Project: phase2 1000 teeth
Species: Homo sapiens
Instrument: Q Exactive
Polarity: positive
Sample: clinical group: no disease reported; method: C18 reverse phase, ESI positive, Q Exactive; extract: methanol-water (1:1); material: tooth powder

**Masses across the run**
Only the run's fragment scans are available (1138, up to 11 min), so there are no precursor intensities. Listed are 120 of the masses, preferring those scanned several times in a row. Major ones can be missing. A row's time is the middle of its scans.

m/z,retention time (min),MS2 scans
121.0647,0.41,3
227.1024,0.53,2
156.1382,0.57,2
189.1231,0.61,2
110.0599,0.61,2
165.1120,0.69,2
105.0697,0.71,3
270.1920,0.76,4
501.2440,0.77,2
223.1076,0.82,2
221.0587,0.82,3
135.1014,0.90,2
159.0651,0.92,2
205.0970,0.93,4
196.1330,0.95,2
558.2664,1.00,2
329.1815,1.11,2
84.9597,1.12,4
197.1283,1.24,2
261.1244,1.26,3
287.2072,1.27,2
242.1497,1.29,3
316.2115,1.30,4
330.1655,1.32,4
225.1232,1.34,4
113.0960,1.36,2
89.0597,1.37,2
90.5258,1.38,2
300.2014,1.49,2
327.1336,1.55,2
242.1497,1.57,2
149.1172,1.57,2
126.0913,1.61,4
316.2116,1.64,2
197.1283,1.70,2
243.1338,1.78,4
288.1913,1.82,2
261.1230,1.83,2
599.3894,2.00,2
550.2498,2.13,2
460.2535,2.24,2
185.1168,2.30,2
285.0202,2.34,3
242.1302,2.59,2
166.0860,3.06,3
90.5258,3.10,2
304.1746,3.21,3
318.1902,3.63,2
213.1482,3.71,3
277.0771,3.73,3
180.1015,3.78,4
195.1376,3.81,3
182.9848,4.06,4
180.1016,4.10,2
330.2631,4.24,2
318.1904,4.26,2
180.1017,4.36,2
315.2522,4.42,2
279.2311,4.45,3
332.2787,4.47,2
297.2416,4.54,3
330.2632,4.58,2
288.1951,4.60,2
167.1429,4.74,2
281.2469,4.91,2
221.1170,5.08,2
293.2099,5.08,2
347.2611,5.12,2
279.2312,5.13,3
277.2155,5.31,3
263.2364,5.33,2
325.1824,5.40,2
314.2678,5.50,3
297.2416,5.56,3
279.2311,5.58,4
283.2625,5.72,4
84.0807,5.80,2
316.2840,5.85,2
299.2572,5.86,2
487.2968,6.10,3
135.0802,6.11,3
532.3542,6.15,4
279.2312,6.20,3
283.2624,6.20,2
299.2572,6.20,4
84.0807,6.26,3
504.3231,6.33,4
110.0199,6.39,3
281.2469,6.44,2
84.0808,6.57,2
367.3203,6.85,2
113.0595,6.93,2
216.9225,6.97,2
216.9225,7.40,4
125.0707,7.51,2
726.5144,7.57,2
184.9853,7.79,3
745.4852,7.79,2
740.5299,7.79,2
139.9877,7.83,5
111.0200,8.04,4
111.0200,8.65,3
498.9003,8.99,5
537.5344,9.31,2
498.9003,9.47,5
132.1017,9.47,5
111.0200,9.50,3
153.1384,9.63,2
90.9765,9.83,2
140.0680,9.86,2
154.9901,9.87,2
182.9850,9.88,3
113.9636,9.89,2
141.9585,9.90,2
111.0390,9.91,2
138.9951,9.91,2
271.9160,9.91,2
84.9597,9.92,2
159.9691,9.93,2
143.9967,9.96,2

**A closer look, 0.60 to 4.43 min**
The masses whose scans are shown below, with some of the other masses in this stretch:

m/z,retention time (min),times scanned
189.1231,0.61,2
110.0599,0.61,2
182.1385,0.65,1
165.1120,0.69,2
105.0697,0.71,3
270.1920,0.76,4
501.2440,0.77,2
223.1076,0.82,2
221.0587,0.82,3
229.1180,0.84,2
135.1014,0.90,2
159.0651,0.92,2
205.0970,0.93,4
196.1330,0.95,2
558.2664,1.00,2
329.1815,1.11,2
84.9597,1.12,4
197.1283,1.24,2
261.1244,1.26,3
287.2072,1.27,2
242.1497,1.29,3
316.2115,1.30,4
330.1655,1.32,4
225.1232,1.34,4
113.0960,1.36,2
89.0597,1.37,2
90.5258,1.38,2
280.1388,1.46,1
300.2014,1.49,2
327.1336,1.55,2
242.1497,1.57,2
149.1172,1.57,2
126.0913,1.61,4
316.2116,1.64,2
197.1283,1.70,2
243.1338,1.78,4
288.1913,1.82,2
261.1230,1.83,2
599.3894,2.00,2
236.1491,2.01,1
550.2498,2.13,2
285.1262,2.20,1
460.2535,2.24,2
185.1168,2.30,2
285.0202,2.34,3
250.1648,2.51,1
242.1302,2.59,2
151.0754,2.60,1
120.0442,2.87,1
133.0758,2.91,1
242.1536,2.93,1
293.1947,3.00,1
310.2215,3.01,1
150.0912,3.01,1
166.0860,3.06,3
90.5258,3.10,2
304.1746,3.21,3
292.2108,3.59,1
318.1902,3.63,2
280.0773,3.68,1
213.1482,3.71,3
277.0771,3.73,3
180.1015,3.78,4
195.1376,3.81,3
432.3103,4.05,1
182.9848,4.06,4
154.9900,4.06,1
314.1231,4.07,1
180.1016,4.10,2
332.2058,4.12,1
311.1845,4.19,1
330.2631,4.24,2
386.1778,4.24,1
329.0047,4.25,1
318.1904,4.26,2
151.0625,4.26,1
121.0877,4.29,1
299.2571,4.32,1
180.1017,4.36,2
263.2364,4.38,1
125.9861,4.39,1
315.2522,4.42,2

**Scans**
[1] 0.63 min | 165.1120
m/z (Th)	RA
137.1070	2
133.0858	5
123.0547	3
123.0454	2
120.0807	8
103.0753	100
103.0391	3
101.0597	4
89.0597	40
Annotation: The ion is C7H17O4+. Likely class: Organooxygen compounds.

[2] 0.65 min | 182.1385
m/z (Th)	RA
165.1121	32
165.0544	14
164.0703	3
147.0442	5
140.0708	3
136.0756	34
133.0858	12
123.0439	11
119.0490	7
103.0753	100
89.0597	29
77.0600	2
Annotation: Likely Triethylene glycol monomethyl ether, COCCOCCOCCO (C7H16O4, [M+NH4]+). Likely class: Organooxygen compounds.
Possible structures for C7H16O4 [M+NH4]+ (probability):
- 78% Triethylene glycol monomethyl ether, COCCOCCOCCO
- 22% not listed

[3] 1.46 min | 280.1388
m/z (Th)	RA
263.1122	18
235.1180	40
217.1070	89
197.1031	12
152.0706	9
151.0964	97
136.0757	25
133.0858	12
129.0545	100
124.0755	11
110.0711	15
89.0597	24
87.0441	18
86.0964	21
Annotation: Best ion formula, uncertain: C11H22NO7+.

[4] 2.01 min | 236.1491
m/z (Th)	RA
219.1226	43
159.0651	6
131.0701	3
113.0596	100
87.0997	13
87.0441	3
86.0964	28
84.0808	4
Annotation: The ion is C10H22NO5+.

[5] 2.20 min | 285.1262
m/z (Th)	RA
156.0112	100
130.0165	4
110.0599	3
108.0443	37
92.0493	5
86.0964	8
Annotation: Likely formula C13H20N2O3S ([M+H]+, ion C13H21N2O3S+). Likely class: Benzene and substituted derivatives.

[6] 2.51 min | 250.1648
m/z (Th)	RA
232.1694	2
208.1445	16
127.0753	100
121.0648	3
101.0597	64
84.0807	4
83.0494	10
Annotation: The ion is C11H24NO5+.

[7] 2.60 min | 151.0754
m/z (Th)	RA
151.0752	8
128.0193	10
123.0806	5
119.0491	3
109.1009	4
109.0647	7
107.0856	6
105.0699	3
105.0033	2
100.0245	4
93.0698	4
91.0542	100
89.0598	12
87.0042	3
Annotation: Likely formula C9H10O2 ([M+H]+, ion C9H11O2+).
Possible structures for C9H10O2 [M+H]+ (probability):
- 9% Methyl phenylacetate, COC(=O)Cc1ccccc1
- 6% M-tolyl acetate, CC(=O)Oc1cccc(C)c1
- 5% 2-Methoxyacetophenone, COCC(=O)c1ccccc1
- 80% not listed

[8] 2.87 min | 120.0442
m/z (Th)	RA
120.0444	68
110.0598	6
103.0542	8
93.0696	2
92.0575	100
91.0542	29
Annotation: Best ion formula, uncertain: C7H6NO+.

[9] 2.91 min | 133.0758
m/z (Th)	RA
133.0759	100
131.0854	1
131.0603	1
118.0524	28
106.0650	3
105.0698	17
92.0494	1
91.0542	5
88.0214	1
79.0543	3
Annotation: Likely formula C8H8N2 ([M+H]+, ion C8H9N2+).

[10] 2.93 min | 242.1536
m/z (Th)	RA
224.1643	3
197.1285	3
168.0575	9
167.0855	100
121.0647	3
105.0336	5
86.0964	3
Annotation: Formula only (level 4): ion C16H20NO+; adduct uncertain.

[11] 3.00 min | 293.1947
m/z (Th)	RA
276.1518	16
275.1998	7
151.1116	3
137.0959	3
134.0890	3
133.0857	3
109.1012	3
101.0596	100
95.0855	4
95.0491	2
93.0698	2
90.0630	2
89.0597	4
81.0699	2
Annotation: Likely formula C14H28O6 ([M+H]+, ion C14H29O6+).

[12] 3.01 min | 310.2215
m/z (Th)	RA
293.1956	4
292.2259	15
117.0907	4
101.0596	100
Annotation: Elutes with scan 11, and the two masses fit one molecule, C14H28O6, as [M+H]+ there and [M+NH4]+ here. The ion is then C14H32NO6+.

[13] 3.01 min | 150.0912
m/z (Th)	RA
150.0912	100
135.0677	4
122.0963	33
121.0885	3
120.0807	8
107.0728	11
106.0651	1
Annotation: C9H11NO, seen as [M+H]+. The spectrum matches 4-(Dimethylamino)benzaldehyde, CN(C)c1ccc(C=O)cc1 (MSI level 2). The spectrum does not separate it from N-(2,4-Dimethylphenyl)formamide (Cc1ccc(NC=O)c(C)c1). Compound class: Benzene and substituted derivatives.

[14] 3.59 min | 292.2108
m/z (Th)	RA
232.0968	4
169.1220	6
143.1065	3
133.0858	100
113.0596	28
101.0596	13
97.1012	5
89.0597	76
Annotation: Best ion formula, uncertain: C14H30NO5+.

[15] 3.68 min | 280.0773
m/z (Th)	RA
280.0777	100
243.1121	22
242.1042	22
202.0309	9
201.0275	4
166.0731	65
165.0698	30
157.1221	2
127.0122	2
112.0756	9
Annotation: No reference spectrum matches. Formula: undetermined. Precursor loses C6H6 to 202.0309. Fragments with one fitting formula: 112.0756 C6H10NO+.

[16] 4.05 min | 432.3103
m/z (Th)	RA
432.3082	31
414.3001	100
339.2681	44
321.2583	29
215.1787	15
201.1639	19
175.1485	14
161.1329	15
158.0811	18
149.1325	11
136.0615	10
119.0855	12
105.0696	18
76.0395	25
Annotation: [M+H-H2O]+, C26H43NO5, CC(CCC(=O)NCC(=O)O)C1CCC2C3C(O)CC4CC(O)CCC4(C)C3CCC12C, Glycoursodeoxycholic acid [level 2]. Compound class: Lipids and lipid-like molecules / Steroids and steroid derivatives.

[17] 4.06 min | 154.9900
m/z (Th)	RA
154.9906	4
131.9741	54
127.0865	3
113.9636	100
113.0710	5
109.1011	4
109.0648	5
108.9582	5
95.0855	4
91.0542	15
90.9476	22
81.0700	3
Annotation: Likely inorganic or metal-containing ion.

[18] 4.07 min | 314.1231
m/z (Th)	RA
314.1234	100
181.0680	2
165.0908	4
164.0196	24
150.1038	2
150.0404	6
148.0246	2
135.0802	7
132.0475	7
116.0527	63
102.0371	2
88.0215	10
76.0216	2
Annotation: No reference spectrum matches. Candidate ion formulas, none certain: C15H24NO2S2+, score 0.63. If right, neutral C15H23NO2S2, [M+H]+. Fragments with one fitting formula: 135.0802 C9H11O+.

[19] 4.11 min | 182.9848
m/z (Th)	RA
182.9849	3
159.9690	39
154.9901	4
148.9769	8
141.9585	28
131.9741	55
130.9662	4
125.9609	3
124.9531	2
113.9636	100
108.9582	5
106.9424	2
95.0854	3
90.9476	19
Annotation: Likely inorganic or metal-containing ion.

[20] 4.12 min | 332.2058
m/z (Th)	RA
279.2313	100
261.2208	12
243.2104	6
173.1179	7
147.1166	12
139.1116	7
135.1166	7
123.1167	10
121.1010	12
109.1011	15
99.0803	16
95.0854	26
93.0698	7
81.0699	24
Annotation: Best ion formula, uncertain: C16H30NO6+. A better scan would help confirm this.

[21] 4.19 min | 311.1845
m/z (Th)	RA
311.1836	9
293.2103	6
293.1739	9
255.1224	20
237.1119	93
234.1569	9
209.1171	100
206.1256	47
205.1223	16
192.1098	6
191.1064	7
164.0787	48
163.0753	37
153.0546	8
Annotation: Likely formula C17H26O5 ([M+H]+, ion C17H27O5+).

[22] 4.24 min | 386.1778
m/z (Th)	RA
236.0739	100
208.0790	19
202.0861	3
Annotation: The ion is C16H29NNaO8+. Another ion of the same compound would help confirm this.

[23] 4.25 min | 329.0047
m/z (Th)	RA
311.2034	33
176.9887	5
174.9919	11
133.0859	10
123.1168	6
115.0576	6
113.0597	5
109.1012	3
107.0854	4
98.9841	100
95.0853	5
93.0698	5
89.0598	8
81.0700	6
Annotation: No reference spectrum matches. Formula: undetermined. Fragments with one fitting formula: 123.1168 C9H15+, 89.0598 C4H9O2+, 81.0700 C6H9+.

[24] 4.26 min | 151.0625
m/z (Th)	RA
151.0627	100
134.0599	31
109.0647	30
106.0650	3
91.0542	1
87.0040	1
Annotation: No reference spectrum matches. Formula: undetermined. Fragments with one fitting formula: 109.0647 C7H9O+, 106.0650 C7H8N+.

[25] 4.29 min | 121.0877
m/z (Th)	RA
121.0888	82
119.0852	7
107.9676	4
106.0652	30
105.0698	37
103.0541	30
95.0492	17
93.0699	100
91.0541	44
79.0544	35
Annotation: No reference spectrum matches. Formula: undetermined. Fragments with one fitting formula: 106.0652 C7H8N+, 105.0698 C8H9+, 93.0699 C7H9+, 91.0541 C7H7+, 79.0544 C6H7+. Possible markers: 91.0541 (benzyl or tropylium).

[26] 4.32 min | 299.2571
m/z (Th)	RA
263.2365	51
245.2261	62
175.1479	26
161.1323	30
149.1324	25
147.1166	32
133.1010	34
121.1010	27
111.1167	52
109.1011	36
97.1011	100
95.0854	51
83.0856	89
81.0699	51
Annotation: Likely formula C18H34O3 ([M+H]+, ion C18H35O3+).
Possible structures for C18H34O3 [M+H]+ (probability):
- 31% FA 18:1+1O, CCCCCCCCC1OC1CCCCCCCC(=O)O
- 5% 10-Oxooctadecanoic acid, CCCCCCCCC(=O)CCCCCCCCC(=O)O
- 4% 12-Oxooctadecanoic acid, CCCCCCC(=O)CCCCCCCCCCC(=O)O
- 60% not listed

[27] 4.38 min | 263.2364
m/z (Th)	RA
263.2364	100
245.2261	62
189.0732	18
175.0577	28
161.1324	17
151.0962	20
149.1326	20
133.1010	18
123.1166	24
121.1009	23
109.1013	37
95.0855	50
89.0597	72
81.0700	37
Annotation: Appears at about the same time as scan 26, and together they fit one molecule, C18H34O3, as [M+H]+ there and [M+H-2H2O]+ here. That would make the ion C18H31O+.

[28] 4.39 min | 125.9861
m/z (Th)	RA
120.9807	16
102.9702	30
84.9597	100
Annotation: Reads as calcium adduct ion (CaC3H4NO2+).

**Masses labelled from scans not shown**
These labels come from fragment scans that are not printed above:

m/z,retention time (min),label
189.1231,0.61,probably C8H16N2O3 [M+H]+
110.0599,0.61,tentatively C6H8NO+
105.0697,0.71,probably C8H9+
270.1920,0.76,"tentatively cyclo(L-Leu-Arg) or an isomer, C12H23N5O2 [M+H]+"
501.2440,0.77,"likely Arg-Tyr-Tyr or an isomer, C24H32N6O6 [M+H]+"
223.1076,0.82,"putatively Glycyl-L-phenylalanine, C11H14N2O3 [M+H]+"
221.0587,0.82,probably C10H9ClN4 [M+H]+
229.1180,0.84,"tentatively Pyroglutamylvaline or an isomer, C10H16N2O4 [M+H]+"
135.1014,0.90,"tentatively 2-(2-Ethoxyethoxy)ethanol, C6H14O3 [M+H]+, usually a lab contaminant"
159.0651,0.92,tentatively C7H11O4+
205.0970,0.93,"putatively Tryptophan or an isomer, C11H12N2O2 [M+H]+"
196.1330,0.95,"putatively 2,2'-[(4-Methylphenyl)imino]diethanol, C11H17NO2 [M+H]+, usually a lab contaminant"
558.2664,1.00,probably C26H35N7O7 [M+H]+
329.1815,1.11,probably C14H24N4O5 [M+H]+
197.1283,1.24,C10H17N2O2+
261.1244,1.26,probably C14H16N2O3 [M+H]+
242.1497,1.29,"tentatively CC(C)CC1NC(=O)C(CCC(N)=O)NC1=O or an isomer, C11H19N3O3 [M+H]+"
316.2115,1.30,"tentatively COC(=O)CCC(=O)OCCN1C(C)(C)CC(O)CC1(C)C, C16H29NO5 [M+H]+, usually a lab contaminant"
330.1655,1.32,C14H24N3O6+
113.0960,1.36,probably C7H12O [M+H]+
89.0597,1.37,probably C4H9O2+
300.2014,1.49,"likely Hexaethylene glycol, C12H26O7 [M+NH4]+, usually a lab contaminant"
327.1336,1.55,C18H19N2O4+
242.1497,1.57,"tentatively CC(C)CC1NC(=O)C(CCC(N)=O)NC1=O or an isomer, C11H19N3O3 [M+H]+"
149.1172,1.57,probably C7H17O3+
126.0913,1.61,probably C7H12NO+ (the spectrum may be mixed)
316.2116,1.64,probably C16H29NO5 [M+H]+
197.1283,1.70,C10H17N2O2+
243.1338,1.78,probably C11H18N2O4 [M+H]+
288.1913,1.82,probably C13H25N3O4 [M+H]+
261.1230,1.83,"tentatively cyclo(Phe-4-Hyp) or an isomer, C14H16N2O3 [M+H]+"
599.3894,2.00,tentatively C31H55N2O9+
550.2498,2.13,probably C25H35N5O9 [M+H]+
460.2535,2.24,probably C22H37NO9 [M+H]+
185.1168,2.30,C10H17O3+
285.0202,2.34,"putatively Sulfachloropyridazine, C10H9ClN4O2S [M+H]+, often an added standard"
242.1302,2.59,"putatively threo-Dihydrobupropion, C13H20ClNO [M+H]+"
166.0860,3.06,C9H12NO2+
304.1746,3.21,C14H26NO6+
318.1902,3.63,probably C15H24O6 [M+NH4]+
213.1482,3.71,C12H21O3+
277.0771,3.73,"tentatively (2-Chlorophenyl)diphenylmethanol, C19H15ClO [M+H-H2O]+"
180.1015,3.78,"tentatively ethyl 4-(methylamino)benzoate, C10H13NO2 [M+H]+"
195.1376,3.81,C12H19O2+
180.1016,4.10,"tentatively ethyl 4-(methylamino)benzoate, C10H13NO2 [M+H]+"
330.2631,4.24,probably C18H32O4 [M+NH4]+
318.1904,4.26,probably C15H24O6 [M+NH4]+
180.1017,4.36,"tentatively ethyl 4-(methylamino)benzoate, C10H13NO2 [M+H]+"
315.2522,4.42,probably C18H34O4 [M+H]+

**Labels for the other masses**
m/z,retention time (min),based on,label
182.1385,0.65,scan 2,"likely Triethylene glycol monomethyl ether, C7H16O4 [M+NH4]+, usually a lab contaminant"
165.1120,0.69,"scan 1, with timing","probably [M+H]+ of the molecule that gives 182.1385 (likely Triethylene glycol monomethyl ether), usually a lab contaminant"
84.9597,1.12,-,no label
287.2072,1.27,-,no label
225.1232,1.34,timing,probably [M+H-NH3]+ of the molecule that gives 242.1497 (tentatively CC(C)CC1NC(=O)C(CCC(N)=O)NC1=O or an isomer)
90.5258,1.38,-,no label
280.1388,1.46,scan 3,tentatively C11H22NO7+
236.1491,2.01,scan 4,C10H22NO5+
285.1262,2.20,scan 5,probably C13H20N2O3S [M+H]+
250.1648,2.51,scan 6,C11H24NO5+
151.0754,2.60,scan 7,probably C9H10O2 [M+H]+
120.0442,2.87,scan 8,tentatively C7H6NO+
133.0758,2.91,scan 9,probably C8H8N2 [M+H]+
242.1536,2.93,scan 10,C16H20NO+
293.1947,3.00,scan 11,probably C14H28O6 [M+H]+
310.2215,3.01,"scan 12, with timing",probably [M+NH4]+ of the molecule that gives 293.1947 (C14H28O6)
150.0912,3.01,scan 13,"putatively 4-(Dimethylamino)benzaldehyde or an isomer, C9H11NO [M+H]+, usually a lab contaminant"
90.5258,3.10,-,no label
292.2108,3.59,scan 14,tentatively C14H30NO5+
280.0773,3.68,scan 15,no label
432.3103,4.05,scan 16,"putatively Glycoursodeoxycholic acid, C26H43NO5 [M+H-H2O]+"
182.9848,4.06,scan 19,probably an inorganic or metal-containing ion
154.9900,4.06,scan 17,probably an inorganic or metal-containing ion
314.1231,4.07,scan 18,no label
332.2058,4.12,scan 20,tentatively C16H30NO6+
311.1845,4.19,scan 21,probably C17H26O5 [M+H]+
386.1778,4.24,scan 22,probably C16H29NNaO8+
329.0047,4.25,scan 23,no label
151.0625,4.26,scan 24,no label
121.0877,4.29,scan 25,no label
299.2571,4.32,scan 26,probably C18H34O3 [M+H]+
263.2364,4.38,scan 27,tentatively C18H31O+
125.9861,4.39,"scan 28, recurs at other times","probably a calcium adduct ion (perhaps background, or a peak's tail)"

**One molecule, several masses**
- At 0.65 min, 2 masses probably come from one molecule, likely Triethylene glycol monomethyl ether (C7H16O4), usually a lab contaminant: 182.1385 [M+NH4]+ and 165.1120 [M+H]+.
- At 1.29 min, 2 masses probably come from one molecule, tentatively CC(C)CC1NC(=O)C(CCC(N)=O)NC1=O or an isomer (C11H19N3O3): 242.1497 [M+H]+ and 225.1232 [M+H-NH3]+.
- At 3.00 min, 2 masses probably come from one molecule, C14H28O6: 293.1947 [M+H]+ and 310.2215 [M+NH4]+.